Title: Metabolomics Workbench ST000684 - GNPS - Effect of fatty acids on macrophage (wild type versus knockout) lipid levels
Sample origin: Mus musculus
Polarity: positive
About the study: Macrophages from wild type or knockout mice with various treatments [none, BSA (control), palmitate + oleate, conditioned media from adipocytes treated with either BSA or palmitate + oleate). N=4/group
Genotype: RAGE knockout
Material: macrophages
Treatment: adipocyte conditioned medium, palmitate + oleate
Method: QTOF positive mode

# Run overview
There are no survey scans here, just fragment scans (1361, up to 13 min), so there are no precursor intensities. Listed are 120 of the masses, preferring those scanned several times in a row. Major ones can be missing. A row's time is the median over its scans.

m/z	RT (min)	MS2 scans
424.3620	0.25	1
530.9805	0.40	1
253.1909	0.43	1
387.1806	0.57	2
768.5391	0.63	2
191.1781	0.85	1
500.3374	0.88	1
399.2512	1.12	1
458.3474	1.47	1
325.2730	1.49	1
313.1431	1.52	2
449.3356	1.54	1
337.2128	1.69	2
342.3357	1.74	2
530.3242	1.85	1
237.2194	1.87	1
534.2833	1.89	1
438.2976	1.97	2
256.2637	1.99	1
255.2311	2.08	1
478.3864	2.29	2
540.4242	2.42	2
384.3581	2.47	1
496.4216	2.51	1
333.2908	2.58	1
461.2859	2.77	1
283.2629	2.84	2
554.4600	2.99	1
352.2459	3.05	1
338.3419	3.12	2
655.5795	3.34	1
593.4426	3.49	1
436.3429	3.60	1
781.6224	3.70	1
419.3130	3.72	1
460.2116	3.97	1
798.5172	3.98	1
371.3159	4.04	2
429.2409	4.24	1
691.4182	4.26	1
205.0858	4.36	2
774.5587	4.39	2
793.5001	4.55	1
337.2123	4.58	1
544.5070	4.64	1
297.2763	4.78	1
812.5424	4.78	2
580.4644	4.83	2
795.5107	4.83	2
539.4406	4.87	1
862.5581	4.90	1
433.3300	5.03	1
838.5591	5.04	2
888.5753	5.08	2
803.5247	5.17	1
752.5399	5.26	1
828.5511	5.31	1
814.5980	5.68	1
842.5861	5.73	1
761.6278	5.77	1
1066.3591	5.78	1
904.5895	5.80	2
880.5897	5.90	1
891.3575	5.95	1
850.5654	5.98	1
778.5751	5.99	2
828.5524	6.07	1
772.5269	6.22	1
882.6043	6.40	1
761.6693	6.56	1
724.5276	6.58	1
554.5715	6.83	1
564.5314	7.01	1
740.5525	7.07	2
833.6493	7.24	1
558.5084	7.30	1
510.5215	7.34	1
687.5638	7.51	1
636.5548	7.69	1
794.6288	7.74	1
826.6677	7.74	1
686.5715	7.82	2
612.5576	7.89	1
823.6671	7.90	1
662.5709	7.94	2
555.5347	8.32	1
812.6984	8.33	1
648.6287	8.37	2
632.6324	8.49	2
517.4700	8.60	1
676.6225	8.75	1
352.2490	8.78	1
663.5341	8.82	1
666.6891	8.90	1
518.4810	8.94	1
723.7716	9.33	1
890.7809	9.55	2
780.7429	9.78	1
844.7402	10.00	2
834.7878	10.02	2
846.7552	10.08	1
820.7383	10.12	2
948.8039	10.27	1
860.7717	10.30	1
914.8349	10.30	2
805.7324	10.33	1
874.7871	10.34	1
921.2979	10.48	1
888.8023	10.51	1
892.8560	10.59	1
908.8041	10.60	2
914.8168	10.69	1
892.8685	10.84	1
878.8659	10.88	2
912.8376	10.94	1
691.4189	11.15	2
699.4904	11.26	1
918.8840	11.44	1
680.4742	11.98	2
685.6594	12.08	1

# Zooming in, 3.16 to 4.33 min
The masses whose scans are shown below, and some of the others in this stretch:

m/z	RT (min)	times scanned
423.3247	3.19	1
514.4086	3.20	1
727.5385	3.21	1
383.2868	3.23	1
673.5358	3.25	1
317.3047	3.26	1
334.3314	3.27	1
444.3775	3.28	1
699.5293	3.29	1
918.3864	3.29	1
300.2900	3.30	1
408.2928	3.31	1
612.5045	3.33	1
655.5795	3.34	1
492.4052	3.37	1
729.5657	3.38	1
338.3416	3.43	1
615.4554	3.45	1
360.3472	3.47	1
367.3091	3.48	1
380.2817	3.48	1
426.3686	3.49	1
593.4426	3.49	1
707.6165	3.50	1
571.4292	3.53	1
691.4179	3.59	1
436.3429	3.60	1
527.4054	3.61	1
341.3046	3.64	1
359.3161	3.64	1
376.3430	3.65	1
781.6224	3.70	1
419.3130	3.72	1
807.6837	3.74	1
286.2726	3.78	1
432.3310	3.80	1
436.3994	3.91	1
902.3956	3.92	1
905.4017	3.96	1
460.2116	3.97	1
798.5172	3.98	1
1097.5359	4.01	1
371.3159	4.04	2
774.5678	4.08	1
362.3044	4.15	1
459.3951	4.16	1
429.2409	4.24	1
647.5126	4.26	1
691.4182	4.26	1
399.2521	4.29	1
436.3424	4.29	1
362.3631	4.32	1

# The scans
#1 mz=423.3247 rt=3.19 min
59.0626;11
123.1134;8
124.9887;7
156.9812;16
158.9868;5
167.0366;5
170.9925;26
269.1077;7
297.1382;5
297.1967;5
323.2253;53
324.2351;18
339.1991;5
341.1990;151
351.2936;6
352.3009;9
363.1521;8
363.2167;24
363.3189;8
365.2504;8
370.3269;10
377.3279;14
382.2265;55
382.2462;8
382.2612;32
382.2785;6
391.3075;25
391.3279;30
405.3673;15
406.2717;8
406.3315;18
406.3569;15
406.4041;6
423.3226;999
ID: Tentative composition C27H44NaO2+. This ion alone may not settle the call.

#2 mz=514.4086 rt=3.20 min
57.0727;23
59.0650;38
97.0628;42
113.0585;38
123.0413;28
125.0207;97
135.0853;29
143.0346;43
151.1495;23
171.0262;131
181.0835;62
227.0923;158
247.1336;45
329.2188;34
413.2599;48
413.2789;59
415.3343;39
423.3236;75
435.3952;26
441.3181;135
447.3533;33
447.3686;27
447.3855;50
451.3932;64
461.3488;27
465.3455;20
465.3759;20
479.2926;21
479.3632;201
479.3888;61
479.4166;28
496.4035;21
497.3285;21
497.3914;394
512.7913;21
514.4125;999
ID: Tentative composition C29H56NO6+. A better scan would help confirm this.

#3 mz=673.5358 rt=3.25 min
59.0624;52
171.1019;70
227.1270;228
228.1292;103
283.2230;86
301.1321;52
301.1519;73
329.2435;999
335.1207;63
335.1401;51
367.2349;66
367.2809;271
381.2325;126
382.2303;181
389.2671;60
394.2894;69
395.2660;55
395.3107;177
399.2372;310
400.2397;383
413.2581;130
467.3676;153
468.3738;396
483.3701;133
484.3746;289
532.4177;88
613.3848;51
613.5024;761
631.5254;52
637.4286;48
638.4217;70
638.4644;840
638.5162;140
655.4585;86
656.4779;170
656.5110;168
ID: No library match. No confident formula. Precursor loses NH3 to 656.5110. Small ions: 171.1019 C9H15O3+.

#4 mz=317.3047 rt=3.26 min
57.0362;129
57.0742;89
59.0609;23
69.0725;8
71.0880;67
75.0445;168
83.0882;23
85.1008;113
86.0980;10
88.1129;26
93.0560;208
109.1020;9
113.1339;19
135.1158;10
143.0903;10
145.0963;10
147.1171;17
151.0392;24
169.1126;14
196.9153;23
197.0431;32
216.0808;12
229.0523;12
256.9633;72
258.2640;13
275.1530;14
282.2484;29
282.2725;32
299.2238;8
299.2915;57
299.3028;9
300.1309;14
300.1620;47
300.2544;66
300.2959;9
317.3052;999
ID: Ion formula C19H41O3+; adduct and structure open.

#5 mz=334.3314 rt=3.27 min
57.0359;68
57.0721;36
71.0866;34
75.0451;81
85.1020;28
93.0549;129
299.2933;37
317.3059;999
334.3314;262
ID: A weak lead: MG O-16:0, C19H40O3, [M+NH4]+. (p = 0.68).
Assigned peaks:
93.0549: C3H9O3+
317.3059: C19H41O3+
334.3314: C19H44NO3+ (precursor)

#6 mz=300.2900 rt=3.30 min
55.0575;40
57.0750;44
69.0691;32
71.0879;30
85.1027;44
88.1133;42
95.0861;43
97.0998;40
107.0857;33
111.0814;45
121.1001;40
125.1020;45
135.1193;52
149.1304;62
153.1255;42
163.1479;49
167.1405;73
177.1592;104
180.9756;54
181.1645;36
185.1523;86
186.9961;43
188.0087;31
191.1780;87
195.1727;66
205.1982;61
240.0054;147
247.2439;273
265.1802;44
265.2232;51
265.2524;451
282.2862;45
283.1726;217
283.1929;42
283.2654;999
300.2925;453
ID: Ion formula C18H38NO2+; adduct and structure open. A better scan would help confirm this.

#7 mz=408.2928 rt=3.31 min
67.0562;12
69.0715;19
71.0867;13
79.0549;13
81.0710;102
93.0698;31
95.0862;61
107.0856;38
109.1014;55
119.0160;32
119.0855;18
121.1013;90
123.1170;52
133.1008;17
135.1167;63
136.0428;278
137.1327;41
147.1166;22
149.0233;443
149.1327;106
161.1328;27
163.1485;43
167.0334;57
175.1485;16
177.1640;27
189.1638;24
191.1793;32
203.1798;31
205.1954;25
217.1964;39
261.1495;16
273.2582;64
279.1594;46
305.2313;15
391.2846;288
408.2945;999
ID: Ion C24H42NO2S+, likely [M+H]+ of C24H41NO2S; structure open.

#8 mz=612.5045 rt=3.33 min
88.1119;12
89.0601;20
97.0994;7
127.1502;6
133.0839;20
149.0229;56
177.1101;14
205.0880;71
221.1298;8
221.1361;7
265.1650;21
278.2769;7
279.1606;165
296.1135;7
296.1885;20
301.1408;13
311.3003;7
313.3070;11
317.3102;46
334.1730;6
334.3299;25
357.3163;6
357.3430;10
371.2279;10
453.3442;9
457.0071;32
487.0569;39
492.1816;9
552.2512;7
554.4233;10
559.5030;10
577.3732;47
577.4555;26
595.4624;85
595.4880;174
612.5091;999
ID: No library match. No confident formula. Small ions: 89.0601 C4H9O2+, 88.1119 C5H14N+.

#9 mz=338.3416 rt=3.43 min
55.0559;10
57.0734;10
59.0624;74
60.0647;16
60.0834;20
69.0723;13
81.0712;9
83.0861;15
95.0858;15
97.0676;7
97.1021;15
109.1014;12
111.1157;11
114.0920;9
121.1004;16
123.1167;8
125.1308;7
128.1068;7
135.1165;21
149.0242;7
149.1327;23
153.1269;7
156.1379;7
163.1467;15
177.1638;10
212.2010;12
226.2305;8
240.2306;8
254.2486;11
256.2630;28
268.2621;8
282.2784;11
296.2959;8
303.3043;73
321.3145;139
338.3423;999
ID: Ion C22H44NO+, likely [M+H]+ of C22H43NO; structure open. (p = 0.96). Likely class: Fatty Acyls.
Assigned peaks:
83.0861: C6H11+
95.0858: C7H11+
109.1014: C8H13+
114.0920: C6H12NO+
121.1004: C9H13+
123.1167: C9H15+
128.1068: C7H14NO+
135.1165: C10H15+
149.1327: C11H17+
153.1269: C10H17O+
156.1379: C9H18NO+
177.1638: C13H21+
212.2010: C13H26NO+
254.2486: C16H32NO+
256.2630: C16H34NO+
268.2621: C17H34NO+
282.2784: C18H36NO+
296.2959: C19H38NO+
303.3043: C22H39+
321.3145: C22H41O+
338.3423: C22H44NO+ (precursor)

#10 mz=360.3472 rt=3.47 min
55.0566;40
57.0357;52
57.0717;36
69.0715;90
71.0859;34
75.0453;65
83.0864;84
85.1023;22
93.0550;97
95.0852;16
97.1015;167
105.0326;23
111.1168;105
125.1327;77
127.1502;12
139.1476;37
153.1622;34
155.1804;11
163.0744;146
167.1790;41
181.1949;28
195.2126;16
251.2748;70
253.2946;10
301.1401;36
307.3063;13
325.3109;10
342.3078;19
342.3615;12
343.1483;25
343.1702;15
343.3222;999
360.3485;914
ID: Ion formula C21H46NO3+; adduct and structure open. (p = 0.99).
Assigned peaks:
83.0864: C6H11+
93.0550: C3H9O3+
97.1015: C7H13+
111.1168: C8H15+
125.1327: C9H17+
167.1790: C12H23+
343.3222: C21H43O3+
360.3485: C21H46NO3+ (precursor)

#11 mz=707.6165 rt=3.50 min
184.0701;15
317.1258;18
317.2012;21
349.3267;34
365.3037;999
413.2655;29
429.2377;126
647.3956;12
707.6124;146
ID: A weak lead: MG O-18:1, C21H42O3, [2M+Na]+. This ion alone may not settle the call. (p = 0.61)

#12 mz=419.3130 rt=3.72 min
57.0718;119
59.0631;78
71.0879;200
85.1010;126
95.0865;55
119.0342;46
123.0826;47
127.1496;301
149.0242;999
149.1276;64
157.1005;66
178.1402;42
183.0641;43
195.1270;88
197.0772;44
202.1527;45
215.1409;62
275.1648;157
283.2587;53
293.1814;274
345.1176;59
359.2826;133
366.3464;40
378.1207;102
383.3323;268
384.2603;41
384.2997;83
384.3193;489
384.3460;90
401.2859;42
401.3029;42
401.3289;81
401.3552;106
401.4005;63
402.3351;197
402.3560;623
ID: Tentative composition C26H43O4+. A better scan would help confirm this.

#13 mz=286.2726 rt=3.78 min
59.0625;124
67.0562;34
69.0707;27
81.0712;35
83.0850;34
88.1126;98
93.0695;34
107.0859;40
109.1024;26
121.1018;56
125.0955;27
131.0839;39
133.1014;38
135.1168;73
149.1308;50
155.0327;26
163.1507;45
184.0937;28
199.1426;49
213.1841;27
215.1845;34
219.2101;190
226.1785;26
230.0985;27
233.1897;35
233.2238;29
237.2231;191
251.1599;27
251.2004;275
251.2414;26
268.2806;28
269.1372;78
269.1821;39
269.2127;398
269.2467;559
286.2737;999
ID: Tentative composition C17H36NO2+.

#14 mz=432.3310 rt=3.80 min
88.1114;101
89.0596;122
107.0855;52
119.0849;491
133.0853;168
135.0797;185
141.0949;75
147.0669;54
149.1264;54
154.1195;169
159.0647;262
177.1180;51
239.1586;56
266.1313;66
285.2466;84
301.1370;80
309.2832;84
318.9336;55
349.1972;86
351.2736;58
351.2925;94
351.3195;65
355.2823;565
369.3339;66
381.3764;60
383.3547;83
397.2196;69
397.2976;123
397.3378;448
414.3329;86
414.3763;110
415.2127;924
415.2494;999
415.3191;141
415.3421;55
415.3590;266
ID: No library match. No confident formula. Small ions: 119.0849 C9H11+, 107.0855 C8H11+, 89.0596 C4H9O2+, 88.1114 C5H14N+.

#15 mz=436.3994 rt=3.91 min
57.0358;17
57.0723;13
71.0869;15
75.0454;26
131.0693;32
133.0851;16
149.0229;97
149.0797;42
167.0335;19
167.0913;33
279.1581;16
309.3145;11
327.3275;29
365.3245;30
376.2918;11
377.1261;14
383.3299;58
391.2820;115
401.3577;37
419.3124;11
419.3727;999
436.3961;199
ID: Ion C24H54NO5+, likely [M+NH4]+ of C24H50O5; structure open. (p = 0.97). Likely class: Glycerolipids.
Candidates for C24H50O5 [M+NH4]+, with the chance of each:
CC(C)CCCCCCCCCCCCCCCOCC(O)COCC(O)CO: 0.27
3-(2-hydroxy-3-octadecoxypropoxy)propane-1,2-diol, CCCCCCCCCCCCCCCCCCOCC(O)COCC(O)CO: 0.26
CCCCCCC(C)CCCCCCCCCCOCC(O)COCC(O)CO: 0.05
CC(C)CCCCCCCCCCCCCCCOC(CO)COCC(O)CO: 0.04
2-[2-[2-(2-hexadecoxyethoxy)ethoxy]ethoxy]ethanol, CCCCCCCCCCCCCCCCOCCOCCOCCOCCO: 0.03
other: 0.35
Assigned peaks:
419.3727: C24H51O5+
436.3961: C24H54NO5+ (precursor)

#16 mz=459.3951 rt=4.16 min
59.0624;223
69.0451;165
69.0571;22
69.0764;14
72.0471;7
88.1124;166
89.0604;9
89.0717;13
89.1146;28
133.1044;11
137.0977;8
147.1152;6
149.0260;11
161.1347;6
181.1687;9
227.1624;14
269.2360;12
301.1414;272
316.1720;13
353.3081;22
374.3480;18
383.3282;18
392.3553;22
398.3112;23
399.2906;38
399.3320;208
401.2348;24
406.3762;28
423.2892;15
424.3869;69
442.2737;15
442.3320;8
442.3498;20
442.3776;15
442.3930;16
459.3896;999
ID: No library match. No confident formula. Small ions: 88.1124 C5H14N+, 69.0451 C3H5N2+.

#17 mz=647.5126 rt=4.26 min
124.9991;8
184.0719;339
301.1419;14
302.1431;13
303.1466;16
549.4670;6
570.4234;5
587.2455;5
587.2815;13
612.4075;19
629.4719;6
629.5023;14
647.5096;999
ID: Fragments are those of a sphingomyelin. Mass fits SM 30:1;O2, C35H71N2O6P, as [M+H]+.
Assigned peaks:
303.1466: C13H24N2O4P+
629.5023: C35H70N2O5P+
647.5096: C35H72N2O6P+ (precursor)

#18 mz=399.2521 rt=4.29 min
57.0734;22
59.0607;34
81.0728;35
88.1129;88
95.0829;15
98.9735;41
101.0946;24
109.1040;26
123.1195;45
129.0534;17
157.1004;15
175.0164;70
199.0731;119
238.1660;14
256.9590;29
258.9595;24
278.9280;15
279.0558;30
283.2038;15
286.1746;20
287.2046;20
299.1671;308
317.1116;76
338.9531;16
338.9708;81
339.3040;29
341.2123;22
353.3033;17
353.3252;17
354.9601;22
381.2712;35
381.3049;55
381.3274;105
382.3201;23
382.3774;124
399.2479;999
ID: Tentative composition C18H40O7P+.

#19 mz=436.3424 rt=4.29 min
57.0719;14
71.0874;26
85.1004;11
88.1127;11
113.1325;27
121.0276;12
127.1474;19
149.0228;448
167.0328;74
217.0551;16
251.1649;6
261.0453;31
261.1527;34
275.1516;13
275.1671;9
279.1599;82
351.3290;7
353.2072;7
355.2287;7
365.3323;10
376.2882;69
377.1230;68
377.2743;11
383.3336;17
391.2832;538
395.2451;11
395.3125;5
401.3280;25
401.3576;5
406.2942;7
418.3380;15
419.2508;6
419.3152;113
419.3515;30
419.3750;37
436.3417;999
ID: Ion C26H46NO4+, likely [M+NH4]+ of C26H42O4; structure open. (p = 0.91). Likely class: Benzene and substituted derivatives.
Assigned peaks:
113.1325: C8H17+
149.0228: C8H5O3+
279.1599: C16H23O4+
391.2832: C24H39O4+
419.3152: C26H43O4+
436.3417: C26H46NO4+ (precursor)

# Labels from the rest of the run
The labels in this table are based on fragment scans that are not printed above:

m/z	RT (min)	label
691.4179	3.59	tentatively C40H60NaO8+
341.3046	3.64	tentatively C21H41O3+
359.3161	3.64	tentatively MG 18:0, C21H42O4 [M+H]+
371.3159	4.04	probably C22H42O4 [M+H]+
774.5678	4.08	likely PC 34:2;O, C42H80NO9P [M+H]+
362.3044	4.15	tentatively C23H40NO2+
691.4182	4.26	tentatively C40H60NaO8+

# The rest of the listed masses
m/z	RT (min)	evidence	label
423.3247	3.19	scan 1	tentatively C27H44NaO2+
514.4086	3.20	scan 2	tentatively C29H56NO6+
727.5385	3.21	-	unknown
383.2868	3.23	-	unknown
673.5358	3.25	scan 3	unknown
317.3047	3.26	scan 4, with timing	probably [M+H]+ of the molecule that gives 334.3314 (tentatively MG O-16:0)
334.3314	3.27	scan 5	tentatively MG O-16:0, C19H40O3 [M+NH4]+
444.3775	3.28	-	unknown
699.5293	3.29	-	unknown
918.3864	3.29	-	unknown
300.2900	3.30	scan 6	probably C18H38NO2+
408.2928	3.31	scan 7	probably C24H41NO2S [M+H]+
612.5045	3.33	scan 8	unknown
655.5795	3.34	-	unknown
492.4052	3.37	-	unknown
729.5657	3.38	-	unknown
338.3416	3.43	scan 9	probably C22H43NO [M+H]+
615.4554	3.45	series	likely an ethoxylated polymer, one of a series with steps of C2H4O
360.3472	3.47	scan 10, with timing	probably [M+NH4]+ of the molecule that gives 707.6165 (tentatively MG O-18:1)
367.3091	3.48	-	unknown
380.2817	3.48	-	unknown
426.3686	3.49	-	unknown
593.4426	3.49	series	likely an ethoxylated polymer, one of a series with steps of C2H4O
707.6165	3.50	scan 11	tentatively MG O-18:1, C21H42O3 [2M+Na]+
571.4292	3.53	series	likely an ethoxylated polymer, one of a series with steps of C2H4O
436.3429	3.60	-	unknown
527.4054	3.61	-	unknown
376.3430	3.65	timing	probably [M+NH4]+ of the molecule that gives 359.3161 (tentatively MG 18:0)
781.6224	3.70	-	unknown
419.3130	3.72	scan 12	tentatively C26H43O4+
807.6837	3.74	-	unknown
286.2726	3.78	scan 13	tentatively C17H36NO2+
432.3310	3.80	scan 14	unknown
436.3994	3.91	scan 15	probably C24H50O5 [M+NH4]+
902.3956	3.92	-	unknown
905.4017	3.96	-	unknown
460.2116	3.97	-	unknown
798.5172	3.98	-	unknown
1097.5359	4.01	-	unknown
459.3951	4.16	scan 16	unknown
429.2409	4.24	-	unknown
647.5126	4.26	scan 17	SM 30:1;O2, C35H71N2O6P [M+H]+
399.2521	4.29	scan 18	tentatively C18H40O7P+
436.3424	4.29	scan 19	probably C26H42O4 [M+NH4]+
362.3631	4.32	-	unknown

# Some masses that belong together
- At 3.27 min, 2 masses probably come from one molecule, tentatively MG O-16:0 (C19H40O3): 334.3314 [M+NH4]+ and 317.3047 [M+H]+.
- At 3.50 min, 2 masses probably come from one molecule, tentatively MG O-18:1 (C21H42O3): 707.6165 [2M+Na]+ and 360.3472 [M+NH4]+.
- At 3.64 min, 2 masses probably come from one molecule, tentatively MG 18:0 (C21H42O4): 359.3161 [M+H]+ and 376.3430 [M+NH4]+.